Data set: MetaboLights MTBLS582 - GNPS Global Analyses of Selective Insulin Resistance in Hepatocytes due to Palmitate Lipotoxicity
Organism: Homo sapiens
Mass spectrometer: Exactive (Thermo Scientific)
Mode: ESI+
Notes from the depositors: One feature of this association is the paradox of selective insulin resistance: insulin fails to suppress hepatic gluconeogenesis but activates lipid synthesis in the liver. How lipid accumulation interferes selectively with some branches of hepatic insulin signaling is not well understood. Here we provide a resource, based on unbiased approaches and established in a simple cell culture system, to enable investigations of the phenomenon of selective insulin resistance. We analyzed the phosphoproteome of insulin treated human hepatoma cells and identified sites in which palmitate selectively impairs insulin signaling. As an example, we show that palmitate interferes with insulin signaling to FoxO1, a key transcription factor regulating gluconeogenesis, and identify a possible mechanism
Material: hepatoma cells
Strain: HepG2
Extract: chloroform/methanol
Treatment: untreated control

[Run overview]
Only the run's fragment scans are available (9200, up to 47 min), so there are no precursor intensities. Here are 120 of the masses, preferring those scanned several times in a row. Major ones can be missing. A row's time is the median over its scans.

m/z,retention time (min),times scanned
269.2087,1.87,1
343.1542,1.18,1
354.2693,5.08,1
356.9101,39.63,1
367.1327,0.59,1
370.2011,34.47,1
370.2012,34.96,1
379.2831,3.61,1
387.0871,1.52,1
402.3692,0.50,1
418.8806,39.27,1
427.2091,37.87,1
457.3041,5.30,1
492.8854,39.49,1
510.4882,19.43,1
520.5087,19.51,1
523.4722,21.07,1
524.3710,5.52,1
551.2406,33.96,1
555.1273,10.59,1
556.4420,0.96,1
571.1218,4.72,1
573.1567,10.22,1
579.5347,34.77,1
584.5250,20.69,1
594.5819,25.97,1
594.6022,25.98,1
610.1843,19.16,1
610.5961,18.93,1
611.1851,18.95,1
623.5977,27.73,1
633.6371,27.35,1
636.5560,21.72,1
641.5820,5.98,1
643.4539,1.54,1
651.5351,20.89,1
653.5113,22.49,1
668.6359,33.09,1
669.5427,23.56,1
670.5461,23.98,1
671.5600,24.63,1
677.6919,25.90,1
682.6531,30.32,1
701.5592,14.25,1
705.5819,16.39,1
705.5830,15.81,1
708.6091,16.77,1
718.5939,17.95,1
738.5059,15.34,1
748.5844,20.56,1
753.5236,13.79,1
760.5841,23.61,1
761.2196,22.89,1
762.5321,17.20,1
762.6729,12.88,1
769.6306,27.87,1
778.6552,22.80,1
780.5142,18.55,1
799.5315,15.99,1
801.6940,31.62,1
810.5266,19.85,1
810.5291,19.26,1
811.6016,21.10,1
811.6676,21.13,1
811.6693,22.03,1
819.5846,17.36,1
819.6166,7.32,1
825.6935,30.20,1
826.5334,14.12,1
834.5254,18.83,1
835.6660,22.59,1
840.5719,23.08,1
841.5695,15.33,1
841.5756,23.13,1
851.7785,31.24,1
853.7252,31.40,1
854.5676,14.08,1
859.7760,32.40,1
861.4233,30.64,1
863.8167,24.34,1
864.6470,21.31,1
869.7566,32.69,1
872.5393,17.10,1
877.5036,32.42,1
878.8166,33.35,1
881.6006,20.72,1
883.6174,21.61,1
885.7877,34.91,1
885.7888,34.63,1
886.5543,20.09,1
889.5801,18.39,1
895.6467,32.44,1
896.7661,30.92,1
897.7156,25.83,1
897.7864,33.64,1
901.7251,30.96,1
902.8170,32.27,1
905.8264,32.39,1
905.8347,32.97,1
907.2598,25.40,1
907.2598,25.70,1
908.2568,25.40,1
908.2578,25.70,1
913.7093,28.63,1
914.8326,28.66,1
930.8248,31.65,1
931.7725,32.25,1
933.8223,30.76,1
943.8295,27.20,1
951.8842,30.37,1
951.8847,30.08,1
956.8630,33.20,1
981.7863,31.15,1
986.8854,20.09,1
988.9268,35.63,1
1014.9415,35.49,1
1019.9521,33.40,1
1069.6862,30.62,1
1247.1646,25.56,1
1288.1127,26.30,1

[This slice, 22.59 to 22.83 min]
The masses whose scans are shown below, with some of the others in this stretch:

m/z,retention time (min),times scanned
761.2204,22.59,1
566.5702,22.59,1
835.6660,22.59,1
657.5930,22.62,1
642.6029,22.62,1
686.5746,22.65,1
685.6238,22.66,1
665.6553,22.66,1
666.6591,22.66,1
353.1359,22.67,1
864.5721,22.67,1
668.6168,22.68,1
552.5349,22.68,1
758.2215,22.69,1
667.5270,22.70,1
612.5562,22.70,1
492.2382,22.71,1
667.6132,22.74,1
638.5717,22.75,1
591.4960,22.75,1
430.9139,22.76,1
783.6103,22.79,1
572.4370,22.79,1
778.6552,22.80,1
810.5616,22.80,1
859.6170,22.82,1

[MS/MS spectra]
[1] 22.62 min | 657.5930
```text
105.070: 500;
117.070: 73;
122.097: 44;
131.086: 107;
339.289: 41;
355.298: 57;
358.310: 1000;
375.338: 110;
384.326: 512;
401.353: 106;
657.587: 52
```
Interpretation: Tentative composition C42H77N2O3+.

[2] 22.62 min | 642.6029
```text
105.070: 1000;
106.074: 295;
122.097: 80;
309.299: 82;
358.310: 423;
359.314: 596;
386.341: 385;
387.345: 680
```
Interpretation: Tentative composition C42H77N2O2+. The selected precursor is its M+1 isotope peak.

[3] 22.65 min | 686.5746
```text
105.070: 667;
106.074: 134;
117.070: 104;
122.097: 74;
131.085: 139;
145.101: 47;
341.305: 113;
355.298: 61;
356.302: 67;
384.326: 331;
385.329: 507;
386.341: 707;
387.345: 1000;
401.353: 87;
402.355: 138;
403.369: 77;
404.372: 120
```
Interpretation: Fragments with one fitting formula: 122.097 C8H12N+, 117.070 C9H9+, 105.070 C8H9+.

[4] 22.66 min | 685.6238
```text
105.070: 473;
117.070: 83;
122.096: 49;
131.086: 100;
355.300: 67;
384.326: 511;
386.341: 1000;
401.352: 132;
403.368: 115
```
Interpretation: Tentative composition C44H81N2O3+.

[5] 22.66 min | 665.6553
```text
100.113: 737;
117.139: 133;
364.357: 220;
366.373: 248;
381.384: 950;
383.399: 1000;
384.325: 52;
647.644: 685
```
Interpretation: C42H85N2O3+; most likely C42H84N2O3 as [M+H]+. No structure assigned.

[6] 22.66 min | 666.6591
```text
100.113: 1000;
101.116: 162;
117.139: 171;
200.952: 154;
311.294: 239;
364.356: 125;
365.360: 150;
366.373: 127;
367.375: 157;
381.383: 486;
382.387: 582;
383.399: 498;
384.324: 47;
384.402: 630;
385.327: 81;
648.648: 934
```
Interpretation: Ion formula C42H85N2O3+; adduct and structure open. The selected precursor is its M+1 isotope peak.

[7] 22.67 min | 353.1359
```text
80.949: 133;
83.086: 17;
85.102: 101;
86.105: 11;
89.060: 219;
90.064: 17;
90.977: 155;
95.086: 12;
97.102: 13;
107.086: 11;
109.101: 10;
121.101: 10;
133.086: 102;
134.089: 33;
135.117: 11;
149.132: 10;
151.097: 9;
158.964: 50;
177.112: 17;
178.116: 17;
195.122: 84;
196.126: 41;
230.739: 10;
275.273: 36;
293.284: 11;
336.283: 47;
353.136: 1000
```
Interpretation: Fragments with one fitting formula: 107.086 C8H11+, 97.102 C7H13+, 95.086 C7H11+, 89.060 C4H9O2+, 85.102 C6H13+, 83.086 C6H11+.

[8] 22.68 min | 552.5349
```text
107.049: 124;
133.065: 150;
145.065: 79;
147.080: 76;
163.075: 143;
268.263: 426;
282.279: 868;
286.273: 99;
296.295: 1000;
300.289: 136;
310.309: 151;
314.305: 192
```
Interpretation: Ion formula C35H70NO3+; adduct and structure open.

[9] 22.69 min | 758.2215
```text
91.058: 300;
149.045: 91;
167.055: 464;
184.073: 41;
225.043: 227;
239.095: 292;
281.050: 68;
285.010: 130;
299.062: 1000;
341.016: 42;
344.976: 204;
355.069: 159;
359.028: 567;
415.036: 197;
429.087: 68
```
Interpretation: Likely siloxane background ion. Confidence 0.95.

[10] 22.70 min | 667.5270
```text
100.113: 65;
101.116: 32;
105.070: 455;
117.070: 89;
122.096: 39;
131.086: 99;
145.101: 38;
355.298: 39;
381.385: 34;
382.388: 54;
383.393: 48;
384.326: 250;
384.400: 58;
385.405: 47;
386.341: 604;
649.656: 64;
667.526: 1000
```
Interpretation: Tentative composition C41H72NaO5+.
Fragment ions: m/z 105.070 C8H9+ | m/z 117.070 C9H9+ | m/z 131.086 C10H11+ | m/z 145.101 C11H13+ | m/z 355.298 C23H40NaO+ | m/z 385.405 C25H53O2+ | m/z 667.526 C41H72NaO5+ precursor

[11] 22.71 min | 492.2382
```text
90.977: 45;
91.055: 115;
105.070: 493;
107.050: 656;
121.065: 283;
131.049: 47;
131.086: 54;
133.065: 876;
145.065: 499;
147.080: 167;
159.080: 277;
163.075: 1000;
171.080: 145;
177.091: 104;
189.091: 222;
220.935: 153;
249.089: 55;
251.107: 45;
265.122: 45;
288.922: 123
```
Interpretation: C29H34NO6+; most likely C29H30O6 as [M+NH4]+. No structure assigned. Confidence 0.99.
Fragment ions: m/z 91.055 C7H7+ | m/z 105.070 C8H9+ | m/z 107.050 C7H7O+ | m/z 121.065 C8H9O+ | m/z 131.049 C9H7O+ | m/z 131.086 C10H11+ | m/z 133.065 C9H9O+ | m/z 145.065 C10H9O+ | m/z 147.080 C10H11O+ | m/z 159.080 C11H11O+ | m/z 163.075 C10H11O2+ | m/z 171.080 C12H11O+ | m/z 177.091 C11H13O2+ | m/z 189.091 C12H13O2+ | m/z 251.107 C17H15O2+
Ranked candidates for C29H30O6 [M+NH4]+: c1ccc(OCC2CO2)c(Cc2cccc(Cc3ccccc3OCC3CO3)c2OCC2CO2)c1 (0.09) | CC(c1ccc(OCC2CO2)cc1)(c1ccc(OCC2CO2)cc1)c1ccc(OCC2CO2)cc1 (0.06) | c1cc(OCC2CO2)ccc1Cc1ccc(Cc2ccc(OCC3CO3)cc2)c(OCC2CO2)c1 (0.04) | not listed (0.81)

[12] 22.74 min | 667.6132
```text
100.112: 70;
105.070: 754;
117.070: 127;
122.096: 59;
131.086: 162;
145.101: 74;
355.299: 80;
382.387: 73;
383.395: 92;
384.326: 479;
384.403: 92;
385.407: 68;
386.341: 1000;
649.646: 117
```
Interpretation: Tentative composition C44H79N2O2+. Another ion of the same compound would help confirm this. Confidence 0.68.
Fragment ions: m/z 100.112 C6H14N+ | m/z 105.070 C8H9+ | m/z 117.070 C9H9+ | m/z 122.096 C8H12N+ | m/z 131.086 C10H11+ | m/z 145.101 C11H13+ | m/z 384.326 C26H42NO+

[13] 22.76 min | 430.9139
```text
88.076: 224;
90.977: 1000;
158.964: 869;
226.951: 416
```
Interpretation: Likely salt cluster ion. Confidence 0.84.

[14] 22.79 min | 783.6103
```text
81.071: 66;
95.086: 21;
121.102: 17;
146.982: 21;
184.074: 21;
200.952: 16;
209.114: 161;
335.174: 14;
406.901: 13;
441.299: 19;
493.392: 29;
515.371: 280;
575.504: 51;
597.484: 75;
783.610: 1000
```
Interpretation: Fragments with one fitting formula: 121.102 C9H13+, 95.086 C7H11+, 81.071 C6H9+.

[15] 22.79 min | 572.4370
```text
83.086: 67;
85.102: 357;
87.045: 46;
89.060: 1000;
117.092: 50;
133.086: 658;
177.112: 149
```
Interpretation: Tentatively CCCCCCCCCCOCCOCCOCCOCCOCCOCCOCCOCCOCCO or a related isomer (C28H58O10, [M+NH4]+). Confidence 0.52.
Fragment ions: m/z 83.086 C6H11+ | m/z 85.102 C6H13+ | m/z 87.045 C4H7O2+ | m/z 89.060 C4H9O2+ | m/z 117.092 C6H13O2+ | m/z 133.086 C6H13O3+ | m/z 177.112 C8H17O4+
Ranked candidates for C28H58O10 [M+NH4]+: CCCCCCCCCCOCCOCCOCCOCCOCCOCCOCCOCCOCCO (0.32) | CC(C)CCCCCCCOCCOCCOCCOCCOCCOCCOCCOCCOCCO (0.04) | not listed (0.64)

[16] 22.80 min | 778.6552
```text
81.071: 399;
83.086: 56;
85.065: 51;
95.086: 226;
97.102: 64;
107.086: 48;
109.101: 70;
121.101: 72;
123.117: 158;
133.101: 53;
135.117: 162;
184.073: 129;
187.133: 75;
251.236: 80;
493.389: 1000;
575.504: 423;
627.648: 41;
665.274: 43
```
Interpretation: Fragments with one fitting formula: 133.101 C10H13+, 123.117 C9H15+, 121.101 C9H13+, 109.101 C8H13+, 97.102 C7H13+, 95.086 C7H11+, 85.065 C5H9O+, 83.086 C6H11+, 81.071 C6H9+.

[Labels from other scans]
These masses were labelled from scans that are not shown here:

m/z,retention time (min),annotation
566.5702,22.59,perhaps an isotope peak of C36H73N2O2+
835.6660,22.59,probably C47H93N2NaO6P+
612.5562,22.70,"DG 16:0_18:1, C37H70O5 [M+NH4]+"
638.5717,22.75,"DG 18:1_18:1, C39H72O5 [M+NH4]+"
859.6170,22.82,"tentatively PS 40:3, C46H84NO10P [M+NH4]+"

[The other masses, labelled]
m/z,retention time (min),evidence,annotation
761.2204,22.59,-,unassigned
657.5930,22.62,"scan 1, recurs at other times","tentatively C42H77N2O3+ (perhaps background, or a peak's tail)"
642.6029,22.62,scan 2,perhaps an isotope peak of C42H77N2O2+
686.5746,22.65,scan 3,unassigned
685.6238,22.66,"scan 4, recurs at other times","tentatively C44H81N2O3+ (perhaps background, or a peak's tail)"
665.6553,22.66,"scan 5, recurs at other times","probably C42H84N2O3 [M+H]+ (perhaps background, or a peak's tail)"
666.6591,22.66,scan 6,perhaps an isotope peak of C42H85N2O3+
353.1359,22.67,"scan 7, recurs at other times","unassigned (perhaps background, or a peak's tail)"
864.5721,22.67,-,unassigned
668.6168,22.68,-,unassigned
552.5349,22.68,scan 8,probably C35H70NO3+
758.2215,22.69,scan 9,probably a siloxane background ion
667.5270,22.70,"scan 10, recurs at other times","tentatively C41H72NaO5+ (perhaps background, or a peak's tail)"
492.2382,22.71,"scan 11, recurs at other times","probably C29H30O6 [M+NH4]+ (perhaps background, or a peak's tail)"
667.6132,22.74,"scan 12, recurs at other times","tentatively C44H79N2O2+ (perhaps background, or a peak's tail)"
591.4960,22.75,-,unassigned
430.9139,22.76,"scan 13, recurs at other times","probably a salt cluster ion (perhaps background, or a peak's tail)"
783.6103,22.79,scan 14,unassigned
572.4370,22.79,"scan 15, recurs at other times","tentatively CCCCCCCCCCOCCOCCOCCOCCOCCOCCOCCOCCOCCO or an isomer, C28H58O10 [M+NH4]+, usually a lab contaminant (perhaps background, or a peak's tail)"
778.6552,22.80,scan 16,unassigned
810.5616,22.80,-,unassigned